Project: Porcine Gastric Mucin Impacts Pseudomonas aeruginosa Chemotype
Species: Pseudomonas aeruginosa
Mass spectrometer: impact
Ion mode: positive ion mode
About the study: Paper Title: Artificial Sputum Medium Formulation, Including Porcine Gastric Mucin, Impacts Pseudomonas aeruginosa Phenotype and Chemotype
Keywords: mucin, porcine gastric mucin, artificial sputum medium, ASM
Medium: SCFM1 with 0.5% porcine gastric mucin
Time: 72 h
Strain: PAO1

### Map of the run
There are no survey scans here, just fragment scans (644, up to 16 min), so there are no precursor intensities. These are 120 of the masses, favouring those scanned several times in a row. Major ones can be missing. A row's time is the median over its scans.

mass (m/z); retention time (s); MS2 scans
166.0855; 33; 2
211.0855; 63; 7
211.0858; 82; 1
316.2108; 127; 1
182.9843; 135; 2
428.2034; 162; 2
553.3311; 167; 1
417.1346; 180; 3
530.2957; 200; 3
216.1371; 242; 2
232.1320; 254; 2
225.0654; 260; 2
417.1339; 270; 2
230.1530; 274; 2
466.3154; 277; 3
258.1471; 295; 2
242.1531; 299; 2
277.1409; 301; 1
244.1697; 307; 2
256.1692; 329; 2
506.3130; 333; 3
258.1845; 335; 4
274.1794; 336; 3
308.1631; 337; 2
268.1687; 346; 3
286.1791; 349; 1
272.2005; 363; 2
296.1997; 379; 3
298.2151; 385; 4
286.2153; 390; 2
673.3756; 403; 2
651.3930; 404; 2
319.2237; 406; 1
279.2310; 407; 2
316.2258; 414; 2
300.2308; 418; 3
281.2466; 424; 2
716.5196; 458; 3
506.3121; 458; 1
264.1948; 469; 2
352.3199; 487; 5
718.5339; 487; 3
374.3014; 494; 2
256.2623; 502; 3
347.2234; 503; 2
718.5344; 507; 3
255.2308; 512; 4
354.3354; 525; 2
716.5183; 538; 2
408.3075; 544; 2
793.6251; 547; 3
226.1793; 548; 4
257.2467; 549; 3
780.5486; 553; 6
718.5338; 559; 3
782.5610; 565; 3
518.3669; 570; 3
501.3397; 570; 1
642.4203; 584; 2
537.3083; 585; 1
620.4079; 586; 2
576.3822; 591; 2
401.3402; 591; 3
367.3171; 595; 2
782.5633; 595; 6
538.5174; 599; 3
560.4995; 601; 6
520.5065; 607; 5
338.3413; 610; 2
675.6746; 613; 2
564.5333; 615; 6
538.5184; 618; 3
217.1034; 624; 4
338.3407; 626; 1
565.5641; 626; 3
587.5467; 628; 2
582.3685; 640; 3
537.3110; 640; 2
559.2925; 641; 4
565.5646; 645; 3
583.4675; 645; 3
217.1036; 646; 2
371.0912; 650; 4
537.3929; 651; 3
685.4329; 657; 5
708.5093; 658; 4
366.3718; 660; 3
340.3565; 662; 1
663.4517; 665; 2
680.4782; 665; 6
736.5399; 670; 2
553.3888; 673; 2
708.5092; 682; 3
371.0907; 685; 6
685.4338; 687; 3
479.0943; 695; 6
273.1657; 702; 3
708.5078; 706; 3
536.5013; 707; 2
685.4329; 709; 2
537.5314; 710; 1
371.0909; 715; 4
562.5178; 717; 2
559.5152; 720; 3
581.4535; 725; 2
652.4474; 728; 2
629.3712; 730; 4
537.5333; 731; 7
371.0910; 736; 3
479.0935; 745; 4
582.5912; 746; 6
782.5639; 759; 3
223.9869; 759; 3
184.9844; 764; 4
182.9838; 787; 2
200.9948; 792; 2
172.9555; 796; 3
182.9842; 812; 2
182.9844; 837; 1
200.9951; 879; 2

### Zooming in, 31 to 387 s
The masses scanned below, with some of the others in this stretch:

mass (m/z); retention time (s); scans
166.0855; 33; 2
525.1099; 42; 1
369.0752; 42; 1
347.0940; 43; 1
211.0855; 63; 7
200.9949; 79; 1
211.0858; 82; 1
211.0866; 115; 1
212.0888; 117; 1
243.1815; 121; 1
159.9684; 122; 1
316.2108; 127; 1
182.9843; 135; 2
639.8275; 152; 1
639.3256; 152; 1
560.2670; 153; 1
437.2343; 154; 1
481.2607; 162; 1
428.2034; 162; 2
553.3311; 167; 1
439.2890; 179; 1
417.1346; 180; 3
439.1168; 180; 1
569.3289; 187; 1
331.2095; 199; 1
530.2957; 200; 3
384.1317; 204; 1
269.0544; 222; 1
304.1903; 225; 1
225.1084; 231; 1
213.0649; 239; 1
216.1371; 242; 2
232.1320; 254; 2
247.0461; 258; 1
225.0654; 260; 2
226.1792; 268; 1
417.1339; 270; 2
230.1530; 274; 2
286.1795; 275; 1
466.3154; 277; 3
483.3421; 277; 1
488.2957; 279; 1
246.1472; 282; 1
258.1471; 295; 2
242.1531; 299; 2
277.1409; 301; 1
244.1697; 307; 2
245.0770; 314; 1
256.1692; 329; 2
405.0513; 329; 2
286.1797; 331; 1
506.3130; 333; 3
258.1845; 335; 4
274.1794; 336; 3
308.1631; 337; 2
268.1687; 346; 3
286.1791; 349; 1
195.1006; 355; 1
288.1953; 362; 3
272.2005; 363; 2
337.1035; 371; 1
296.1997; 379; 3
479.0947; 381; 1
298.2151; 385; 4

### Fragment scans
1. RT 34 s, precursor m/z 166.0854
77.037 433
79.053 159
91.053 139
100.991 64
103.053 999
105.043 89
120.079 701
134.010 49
C9H11NO2, seen as [M+H]+. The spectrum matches Phenylalanine, NC(Cc1ccccc1)C(=O)O (MSI level 2). Class: Organic acids and derivatives > Carboxylic acids and derivatives.
Annotated peaks: 91.053 = C7H7+ benzyl/tropylium; 103.053 = C8H7+ loss of CH5NO2; 120.079 = C8H10N+ phenylalanine immonium

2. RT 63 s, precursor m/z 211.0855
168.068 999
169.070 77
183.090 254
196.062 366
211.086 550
Pyocyanin, C13H10N2O, [M+H]+, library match (level 2). SMILES Cn1c2cccc(=O)c-2nc2ccccc21 Regioisomers cannot be ruled out by MS2. Belongs to Diazanaphthalenes.
Annotated peaks: 168.068 = C11H8N2+•; 183.090 = C12H11N2+ loss of CO; 196.062 = C12H8N2O+•; 211.086 = C13H11N2O+ (precursor)

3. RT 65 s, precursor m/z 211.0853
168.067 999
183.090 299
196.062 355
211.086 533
Neutral formula C13H10N2O ([M+H]+); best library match Pyocyanin, SMILES Cn1c2cccc(=O)c-2nc2ccccc21. (Organoheterocyclic compounds / Diazanaphthalenes).
Annotated peaks: 168.067 = C11H8N2+•; 183.090 = C12H11N2+ loss of CO; 196.062 = C12H8N2O+•; 211.086 = C13H11N2O+ (precursor)

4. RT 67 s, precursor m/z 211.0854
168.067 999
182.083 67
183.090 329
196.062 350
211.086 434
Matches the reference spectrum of Pyocyanin. Formula C13H10N2O, ion [M+H]+, structure Cn1c2cccc(=O)c-2nc2ccccc21. Compound class: Organoheterocyclic compounds > Diazanaphthalenes.
Annotated peaks: 168.067 = C11H8N2+•; 183.090 = C12H11N2+ loss of CO; 196.062 = C12H8N2O+•; 211.086 = C13H11N2O+ (precursor)

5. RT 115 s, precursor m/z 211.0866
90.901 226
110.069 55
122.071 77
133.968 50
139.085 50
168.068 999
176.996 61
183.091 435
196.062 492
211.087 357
Likely Pyocyanin, C[n+]1c2ccccc2nc2c([O-])cccc21 (C13H10N2O, [M+H]+). Confidence 0.86. Class: Diazanaphthalenes.
Possible structures for C13H10N2O [M+H]+ (probability): Pyocyanin, C[n+]1c2ccccc2nc2c([O-])cccc21 (0.86); other (0.14)
Annotated peaks: 168.068 = C11H8N2+•; 183.091 = C12H11N2+ loss of CO; 196.062 = C12H8N2O+•; 211.087 = C13H11N2O+ (precursor)

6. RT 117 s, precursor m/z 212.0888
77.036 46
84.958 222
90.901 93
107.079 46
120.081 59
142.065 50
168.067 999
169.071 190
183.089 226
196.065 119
Ion C13H11N2O+, likely [M+H]+ of C13H10N2O; structure open. The selected precursor is its M+1 isotope peak. Confidence 0.78.

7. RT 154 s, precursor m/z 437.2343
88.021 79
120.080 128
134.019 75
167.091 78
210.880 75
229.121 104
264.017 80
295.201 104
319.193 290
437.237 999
Low-mass fragments fit 120.080 C8H10N+. Possible markers: 120.080 (phenylalanine immonium). Formula: undetermined. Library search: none.

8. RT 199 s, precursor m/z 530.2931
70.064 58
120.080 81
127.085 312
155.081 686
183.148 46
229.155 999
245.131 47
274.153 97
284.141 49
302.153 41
Ion C27H40N5O6+, likely [M+H]+ of C27H39N5O6; structure open.

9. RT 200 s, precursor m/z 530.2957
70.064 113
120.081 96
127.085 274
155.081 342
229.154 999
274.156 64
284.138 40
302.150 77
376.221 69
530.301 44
Ion C27H40N5O6+, likely [M+H]+ of C27H39N5O6; structure open. Confidence 0.98. Class: Polypeptides.
Possible structures for C27H39N5O6 [M+H]+ (probability): CCC(C)C(NC(=O)C1CCCN1C(=O)C(Cc1ccccc1)NC(=O)C1CCCN1C(=O)CN)C(=O)O (0.49); CC(C)CC(NC(=O)C1CCCN1C(=O)C(Cc1ccccc1)NC(=O)C1CCCN1C(=O)CN)C(=O)O (0.21); other (0.30)
Annotated peaks: 70.064 = C4H8N+; 127.085 = C6H11N2O+; 155.081 = C7H11N2O2+; 229.154 = C11H21N2O3+; 284.138 = C16H18N3O2+; 376.221 = C20H30N3O4+ loss of C7H10N2O2

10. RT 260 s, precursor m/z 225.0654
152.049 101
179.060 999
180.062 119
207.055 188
[M+H]+ of phenazine-1-carboxylic acid (C13H8N2O2); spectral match. O=C(O)c1cccc2nc3ccccc3nc12. Belongs to Organoheterocyclic compounds > Diazanaphthalenes.
Annotated peaks: 152.049 = C11H6N+ loss of C2H3NO2; 179.060 = C12H7N2+ loss of CH2O2; 207.055 = C13H7N2O+ loss of H2O

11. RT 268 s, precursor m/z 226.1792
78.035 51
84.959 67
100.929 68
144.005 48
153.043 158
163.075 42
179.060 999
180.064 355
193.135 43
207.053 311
Ion formula probably C13H24NO2+. Another ion of the same compound would help confirm this. Some main peaks are unassigned, so the spectrum may be mixed.

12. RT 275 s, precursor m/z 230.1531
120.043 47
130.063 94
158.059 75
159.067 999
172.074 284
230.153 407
Ion C15H20NO+, likely [M+H]+ of C15H19NO; structure open. Confidence 0.97. Class: Quinolines and derivatives.
Possible structures for C15H19NO [M+H]+ (probability): 2-hexyl-1H-quinolin-4-one, CCCCCCc1cc(=O)c2ccccc2[nH]1 (in silico) (0.19); 2-(2,3-dimethylbutyl)quinoline-4-one, CC(C)C(C)Cc1cc(=O)c2ccccc2[nH]1 (0.07); other (0.74)
Annotated peaks: 158.059 = C10H8NO+ loss of C5H12; 159.067 = C10H9NO+•; 172.074 = C11H10NO+ loss of C4H10; 230.153 = C15H20NO+ (precursor)

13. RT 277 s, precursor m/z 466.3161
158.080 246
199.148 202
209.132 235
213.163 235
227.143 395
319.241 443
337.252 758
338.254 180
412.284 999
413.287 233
Level 2: glycocholic acid | C26H43NO6 | [M+H]+ | CC(CCC(=O)NCC(=O)O)C1CCC2C3C(O)CC4CC(O)CCC4(C)C3CC(O)C12C. Belongs to Lipids and lipid-like molecules / Steroids and steroid derivatives.
Annotated peaks: 158.080 = C7H12NO3+ (piece *C(C)CCC(=O)NCC(=O)O); 199.148 = C15H19+; 209.132 = C16H17+; 213.163 = C16H21+; 227.143 = C16H19O+; 319.241 = C24H31+; 337.252 = C24H33O+; 412.284 = C26H38NO3+ loss of 3 H2O

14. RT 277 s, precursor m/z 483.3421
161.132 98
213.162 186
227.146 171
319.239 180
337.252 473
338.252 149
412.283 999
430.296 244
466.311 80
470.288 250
Appears at about the same time as scan 13, and the two masses fit one molecule, C26H43NO6, as [M+H]+ there and [M+NH4]+ here. That would make the ion C26H47N2O6+.
Possible structures for C26H43NO6 [M+NH4]+ (probability): CC(CCC(=O)NCC(=O)O)C1CCC2C3CC(O)C4C(O)CCCC4(C)C3CC(O)C12C (0.04); glycohyocholic acid, CC(CCC(=O)NCC(=O)O)C1CCC2C3C(O)C(O)C4CC(O)CCC4(C)C3CCC12C (0.04); CC(CCC(=O)NCC(=O)O)C1CCC2C3CC(O)C4CC(O)CCC4(C)C3CC(O)C12C (0.03); other (0.89)
Annotated peaks: 161.132 = C12H17+; 213.162 = C16H21+; 319.239 = C24H31+; 337.252 = C24H33O+; 338.252 = C16H36NO6+ loss of C10H11N; 412.283 = C26H38NO3+

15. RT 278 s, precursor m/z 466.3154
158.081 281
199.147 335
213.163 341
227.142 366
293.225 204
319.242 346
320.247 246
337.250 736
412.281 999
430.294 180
Level 3: C26H43NO6 | [M+H]+ | glycocholic acid or isomer | CC(CCC(=O)NCC(=O)O)C1CCC2C3C(O)CC4CC(O)CCC4(C)C3CC(O)C12C. Compound class: Lipids and lipid-like molecules > Steroids and steroid derivatives.
Annotated peaks: 158.081 = C7H12NO3+; 199.147 = C15H19+; 213.163 = C16H21+; 227.142 = C16H19O+; 319.242 = C24H31+; 337.250 = C24H33O+; 412.281 = C26H38NO3+ loss of 3 H2O; 430.294 = C26H40NO4+ loss of 2 H2O

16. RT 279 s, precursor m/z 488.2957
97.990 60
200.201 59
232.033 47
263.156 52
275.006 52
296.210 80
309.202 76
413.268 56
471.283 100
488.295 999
Elutes with scan 13, and together they fit one molecule, C26H43NO6, as [M+H]+ there and [M+Na]+ here. That would make the ion C26H43NNaO6+.

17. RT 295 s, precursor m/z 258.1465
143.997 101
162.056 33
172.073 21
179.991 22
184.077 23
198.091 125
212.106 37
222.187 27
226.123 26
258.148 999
Ion formula probably C16H20NO2+. A better scan would help confirm this.

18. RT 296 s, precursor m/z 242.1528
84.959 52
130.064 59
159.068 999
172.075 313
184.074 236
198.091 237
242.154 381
Ion formula C16H20NO+; adduct and structure open. Confidence 1.00. Class: Quinolines and derivatives.
Annotated peaks: 130.064 = C9H8N+ loss of C7H12O; 159.068 = C10H9NO+•; 172.075 = C11H10NO+ loss of C5H10; 198.091 = C13H12NO+ loss of C3H8; 242.154 = C16H20NO+ (precursor)

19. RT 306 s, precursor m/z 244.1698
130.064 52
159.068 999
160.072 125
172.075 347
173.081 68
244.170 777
C16H21NO, seen as [M+H]+; assigned to HHQ, CCCCCCCc1cc(=O)c2ccccc2[nH]1. Confidence 1.00. Class: Quinolines and derivatives.
Possible structures for C16H21NO [M+H]+ (probability): HHQ, CCCCCCCc1cc(=O)c2ccccc2[nH]1 (1.00); other (0.00)
Annotated peaks: 130.064 = C9H8N+ loss of C7H14O; 159.068 = C10H9NO+•; 172.075 = C11H10NO+ (piece *CCc1cc(=O)c2ccccc2[nH]1); 244.170 = C16H22NO+ (precursor)

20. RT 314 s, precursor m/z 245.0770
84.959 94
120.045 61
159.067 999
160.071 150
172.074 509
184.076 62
Ion formula probably C12H14NaO4+. Another ion of the same compound would help confirm this.

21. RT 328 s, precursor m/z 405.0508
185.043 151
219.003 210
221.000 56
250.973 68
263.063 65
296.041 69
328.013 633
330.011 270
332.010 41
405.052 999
Ion C24H18ClS2+, likely [M]+ of C24H18ClS2; structure open. Confidence 0.86.
Possible structures for C24H18ClS2 [M]+ (probability): Clc1ccc(Sc2ccc([S+](c3ccccc3)c3ccccc3)cc2)cc1 (in silico) (0.18); (4-chlorophenyl)-phenyl-(4-phenylsulfanylphenyl)sulfanium, Clc1ccc([S+](c2ccccc2)c2ccc(Sc3ccccc3)cc2)cc1 (0.08); other (0.74)
Annotated peaks: 219.003 = C12H8ClS+ loss of C12H10S; 250.973 = C12H8ClS2+ loss of C12H10; 296.041 = C18H13ClS+•; 328.013 = C18H13ClS2+•; 405.052 = C24H18ClS2+ (precursor)

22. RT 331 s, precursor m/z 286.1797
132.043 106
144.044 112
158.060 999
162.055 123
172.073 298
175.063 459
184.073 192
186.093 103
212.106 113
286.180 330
Ion C18H24NO2+, likely [M+H]+ of C18H23NO2; structure open. Confidence 0.98. Class: Quinolines and derivatives.
Possible structures for C18H23NO2 [M+H]+ (probability): CCCCCC=CCc1c(C)c(O)c2ccccc2[n+]1[O-] (0.31); 1-hydroxy-2-(non-1-en-1-yl)quinolin-4-one, CCCCCCCC=Cc1cc(=O)c2ccccc2n1O (0.04); other (0.65)
Annotated peaks: 132.043 = C8H6NO+ loss of C10H18O; 144.044 = C9H6NO+ loss of C9H18O; 158.060 = C10H8NO+ loss of C8H16O; 162.055 = C9H8NO2+ loss of C9H16; 175.063 = C10H9NO2+•; 212.106 = C14H14NO+ loss of C4H10O; 286.180 = C18H24NO2+ (precursor)

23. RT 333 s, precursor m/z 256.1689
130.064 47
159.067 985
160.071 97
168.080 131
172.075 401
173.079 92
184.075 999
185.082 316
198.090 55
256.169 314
Candidate ion formulas, none certain: C17H22NO+, score 0.92. The first would be C17H21NO as [M+H]+. Under C17H22NO+: fragment formulas: 198.090 C13H12NO+, 184.075 C12H10NO+, 172.075 C11H10NO+, 168.080 C12H10N+, 130.064 C9H8N+. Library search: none.

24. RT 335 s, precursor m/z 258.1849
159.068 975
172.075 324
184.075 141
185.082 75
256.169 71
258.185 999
[M+H]+ of C17H23NO; best candidate, uncertain: 2-n-octyl-4-hydroxyquinoline, CCCCCCCCc1cc(=O)c2ccccc2[nH]1. Confidence 0.61. Class: Quinolines and derivatives.
Possible structures for C17H23NO [M+H]+ (probability): 2-n-octyl-4-hydroxyquinoline, CCCCCCCCc1cc(=O)c2ccccc2[nH]1 (0.61); 2-(6-methylheptyl)-1H-quinolin-4-one, CC(C)CCCCCc1cc(=O)c2ccccc2[nH]1 (0.05); 2-(4-methylheptyl)-1H-quinolin-4-one, CCCC(C)CCCc1cc(=O)c2ccccc2[nH]1 (0.04); other (0.30)
Annotated peaks: 159.068 = C10H9NO+•; 172.075 = C11H10NO+ loss of C6H14; 258.185 = C17H24NO+ (precursor)

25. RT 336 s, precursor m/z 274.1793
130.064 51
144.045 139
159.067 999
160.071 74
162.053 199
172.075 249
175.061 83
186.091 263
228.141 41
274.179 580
Ion C17H24NO2+, likely [M+H]+ of C17H23NO2; structure open. Confidence 0.99. Class: Quinolines and derivatives.
Possible structures for C17H23NO2 [M+H]+ (probability): 2-n-octyl-4-hydroxyquinoline N-oxide, CCCCCCCCc1cc(O)c2ccccc2[n+]1[O-] (0.48); 2-heptyl-1-methoxy-4(1H)-quinolinone, CCCCCCCc1cc(=O)c2ccccc2n1OC (0.05); other (0.47)
Annotated peaks: 130.064 = C9H8N+ loss of C8H16O2; 159.067 = C10H9NO+•; 162.053 = C9H8NO2+ loss of C8H16; 172.075 = C11H10NO+ loss of C6H14O; 186.091 = C12H12NO+ loss of C5H12O; 274.179 = C17H24NO2+ (precursor)

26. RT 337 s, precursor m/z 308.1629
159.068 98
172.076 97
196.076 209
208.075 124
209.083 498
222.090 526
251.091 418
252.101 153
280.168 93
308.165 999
Ion formula probably C20H22NO2+. Confidence 0.81.
Annotated peaks: 196.076 = C13H10NO+ loss of C7H12O; 208.075 = C14H10NO+ loss of C6H12O; 209.083 = C14H11NO+•; 222.090 = C15H12NO+ loss of C5H10O; 252.101 = C16H14NO2+ loss of C4H8; 280.168 = C19H22NO+ loss of CO; 308.165 = C20H22NO2+ (precursor)

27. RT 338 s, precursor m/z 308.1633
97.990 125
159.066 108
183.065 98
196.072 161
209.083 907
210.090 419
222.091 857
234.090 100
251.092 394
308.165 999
Ion formula C20H22NO2+; adduct and structure open. Confidence 0.96.
Annotated peaks: 159.066 = C10H9NO+•; 209.083 = C14H11NO+•; 210.090 = C14H12NO+ loss of C6H10O; 222.091 = C15H12NO+ loss of C5H10O; 234.090 = C16H12NO+ loss of C4H10O; 251.092 = C16H13NO2+•; 308.165 = C20H22NO2+ (precursor)

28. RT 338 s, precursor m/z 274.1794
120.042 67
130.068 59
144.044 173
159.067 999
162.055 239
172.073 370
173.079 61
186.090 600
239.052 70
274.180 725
Ion C17H24NO2+, likely [M+H]+ of C17H23NO2; structure open. Confidence 0.95. Class: Quinolines and derivatives.
Possible structures for C17H23NO2 [M+H]+ (probability): 2-n-octyl-4-hydroxyquinoline N-oxide, CCCCCCCCc1cc(O)c2ccccc2[n+]1[O-] (0.48); 2-heptyl-1-methoxy-4(1H)-quinolinone, CCCCCCCc1cc(=O)c2ccccc2n1OC (0.05); other (0.47)
Annotated peaks: 144.044 = C9H6NO+ loss of C8H18O; 159.067 = C10H9NO+•; 162.055 = C9H8NO2+ loss of C8H16; 186.090 = C12H12NO+ loss of C5H12O; 274.180 = C17H24NO2+ (precursor)

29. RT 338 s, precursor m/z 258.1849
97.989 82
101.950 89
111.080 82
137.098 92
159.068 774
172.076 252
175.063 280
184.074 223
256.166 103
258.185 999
Ion C17H24NO+, likely [M+H]+ of C17H23NO; structure open. Confidence 0.94. Class: Quinolines and derivatives.
Possible structures for C17H23NO [M+H]+ (probability): 2-n-octyl-4-hydroxyquinoline, CCCCCCCCc1cc(=O)c2ccccc2[nH]1 (0.43); 2-(6-methylheptyl)-1H-quinolin-4-one, CC(C)CCCCCc1cc(=O)c2ccccc2[nH]1 (0.05); 2-(5-methylheptyl)-1H-quinolin-4-one, CCC(C)CCCCc1cc(=O)c2ccccc2[nH]1 (0.04); 2-(4-methylheptyl)-1H-quinolin-4-one, CCCC(C)CCCc1cc(=O)c2ccccc2[nH]1 (0.03); 6-butyl-2-(2-methylpropyl)-1H-quinolin-4-one, CCCCc1ccc2[nH]c(CC(C)C)cc(=O)c2c1 (0.03); other (0.42)
Annotated peaks: 111.080 = C7H11O+ loss of C10H13N; 159.068 = C10H9NO+•; 172.076 = C11H10NO+ loss of C6H14; 258.185 = C17H24NO+ (precursor)

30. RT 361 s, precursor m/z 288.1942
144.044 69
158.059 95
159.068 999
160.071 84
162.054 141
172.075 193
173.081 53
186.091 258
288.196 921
Ion formula C18H26NO2+; adduct and structure open. Confidence 1.00. Class: Quinolines and derivatives.
Annotated peaks: 144.044 = C9H6NO+ loss of C9H20O; 158.059 = C10H8NO+ loss of C8H18O; 159.068 = C10H9NO+•; 162.054 = C9H8NO2+ loss of C9H18; 172.075 = C11H10NO+ loss of C7H16O; 186.091 = C12H12NO+ loss of C6H14O; 288.196 = C18H26NO2+ (precursor)

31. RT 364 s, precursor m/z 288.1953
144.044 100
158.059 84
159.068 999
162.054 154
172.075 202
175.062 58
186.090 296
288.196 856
Ion formula C18H26NO2+; adduct and structure open. Confidence 1.00. Class: Quinolines and derivatives.
Annotated peaks: 144.044 = C9H6NO+ loss of C9H20O; 158.059 = C10H8NO+ loss of C8H18O; 159.068 = C10H9NO+•; 162.054 = C9H8NO2+ loss of C9H18; 172.075 = C11H10NO+ loss of C7H16O; 186.090 = C12H12NO+ loss of C6H14O; 288.196 = C18H26NO2+ (precursor)

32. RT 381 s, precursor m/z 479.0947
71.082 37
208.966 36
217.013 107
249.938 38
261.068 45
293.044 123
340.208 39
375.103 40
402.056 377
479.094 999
Tentatively phenyl-bis(4-phenylsulfanylphenyl)sulfanium, c1ccc(Sc2ccc([S+](c3ccccc3)c3ccc(Sc4ccccc4)cc3)cc2)cc1 or a related isomer (C30H23S3, [M]+). Confidence 0.50. Class: Thioethers. A better scan would help confirm this.
Possible structures for C30H23S3 [M]+ (probability): phenyl-bis(4-phenylsulfanylphenyl)sulfanium, c1ccc(Sc2ccc([S+](c3ccccc3)c3ccc(Sc4ccccc4)cc3)cc2)cc1 (0.37); c1ccc(Sc2ccc(Sc3ccc([S+](c4ccccc4)c4ccccc4)cc3)cc2)cc1 (0.07); other (0.56)
Annotated peaks: 217.013 = C12H9S2+; 293.044 = C18H13S2+ loss of C12H10S; 402.056 = C24H18S3+•; 479.094 = C30H23S3+ (precursor)

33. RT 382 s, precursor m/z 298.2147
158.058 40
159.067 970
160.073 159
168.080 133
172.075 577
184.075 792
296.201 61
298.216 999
Candidate ion formulas, none certain: C20H28NO+, score 0.85. The first would be C20H27NO as [M+H]+. Under C20H28NO+: fragment formulas: 184.075 C12H10NO+, 172.075 C11H10NO+, 168.080 C12H10N+. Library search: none.

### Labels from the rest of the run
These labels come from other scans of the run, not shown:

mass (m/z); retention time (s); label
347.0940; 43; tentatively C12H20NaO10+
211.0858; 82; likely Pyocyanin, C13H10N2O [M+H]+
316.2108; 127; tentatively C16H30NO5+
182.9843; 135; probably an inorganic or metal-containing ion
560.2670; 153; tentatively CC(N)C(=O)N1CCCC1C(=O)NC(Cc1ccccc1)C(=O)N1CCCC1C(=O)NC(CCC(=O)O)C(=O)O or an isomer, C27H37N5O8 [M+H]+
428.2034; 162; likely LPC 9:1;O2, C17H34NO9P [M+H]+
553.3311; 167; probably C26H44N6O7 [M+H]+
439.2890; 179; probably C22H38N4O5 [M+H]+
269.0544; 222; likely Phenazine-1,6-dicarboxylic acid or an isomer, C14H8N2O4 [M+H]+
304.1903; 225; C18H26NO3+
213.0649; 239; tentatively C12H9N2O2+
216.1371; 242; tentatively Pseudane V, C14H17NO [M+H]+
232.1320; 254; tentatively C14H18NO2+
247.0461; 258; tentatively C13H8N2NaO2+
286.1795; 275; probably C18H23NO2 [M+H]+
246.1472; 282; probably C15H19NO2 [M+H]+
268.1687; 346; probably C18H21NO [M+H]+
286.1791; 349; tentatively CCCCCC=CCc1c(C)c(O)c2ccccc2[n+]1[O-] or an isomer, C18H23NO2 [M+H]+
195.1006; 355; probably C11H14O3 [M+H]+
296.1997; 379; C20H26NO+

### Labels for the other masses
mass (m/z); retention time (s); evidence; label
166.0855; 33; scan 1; putatively Phenylalanine, C9H11NO2 [M+H]+
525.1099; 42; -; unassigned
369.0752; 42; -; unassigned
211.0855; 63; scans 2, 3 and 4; putatively Pyocyanin, C13H10N2O [M+H]+
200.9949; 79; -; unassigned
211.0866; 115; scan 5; likely Pyocyanin, C13H10N2O [M+H]+
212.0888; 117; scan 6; perhaps an isotope peak of C13H11N2O+
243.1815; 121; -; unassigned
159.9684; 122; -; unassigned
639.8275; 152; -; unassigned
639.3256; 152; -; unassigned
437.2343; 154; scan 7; unassigned
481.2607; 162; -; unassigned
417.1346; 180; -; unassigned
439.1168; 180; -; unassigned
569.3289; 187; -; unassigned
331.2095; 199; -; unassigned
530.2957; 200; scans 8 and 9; probably C27H39N5O6 [M+H]+
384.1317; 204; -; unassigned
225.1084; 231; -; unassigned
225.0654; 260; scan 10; putatively phenazine-1-carboxylic acid, C13H8N2O2 [M+H]+
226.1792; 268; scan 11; tentatively C13H24NO2+ (the spectrum may be mixed)
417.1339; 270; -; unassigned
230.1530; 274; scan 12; probably C15H19NO [M+H]+
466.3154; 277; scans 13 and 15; putatively glycocholic acid, C26H43NO6 [M+H]+
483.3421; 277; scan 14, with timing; probably [M+NH4]+ of the molecule that gives 466.3154 (putatively glycocholic acid)
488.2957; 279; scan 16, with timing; probably [M+Na]+ of the molecule that gives 466.3154 (putatively glycocholic acid)
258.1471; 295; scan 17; tentatively C16H20NO2+
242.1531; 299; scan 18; C16H20NO+
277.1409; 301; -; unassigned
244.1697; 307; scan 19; HHQ, C16H21NO [M+H]+
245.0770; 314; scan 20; tentatively C12H14NaO4+
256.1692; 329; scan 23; unassigned
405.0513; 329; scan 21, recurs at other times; probably C24H18ClS2 [M]+ (perhaps background, or a peak's tail)
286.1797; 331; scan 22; probably C18H23NO2 [M+H]+
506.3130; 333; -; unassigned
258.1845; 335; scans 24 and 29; tentatively 2-n-octyl-4-hydroxyquinoline, C17H23NO [M+H]+
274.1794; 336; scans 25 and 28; probably C17H23NO2 [M+H]+
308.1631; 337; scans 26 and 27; tentatively C20H22NO2+
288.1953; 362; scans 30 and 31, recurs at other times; C18H26NO2+ (perhaps background, or a peak's tail)
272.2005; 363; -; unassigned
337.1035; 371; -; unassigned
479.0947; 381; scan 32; tentatively phenyl-bis(4-phenylsulfanylphenyl)sulfanium or an isomer, C30H23S3 [M]+
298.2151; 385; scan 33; unassigned

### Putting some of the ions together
- At 277 s, 3 masses probably come from one molecule, putatively glycocholic acid (C26H43NO6): 466.3154 [M+H]+, 488.2957 [M+Na]+ and 483.3421 [M+NH4]+.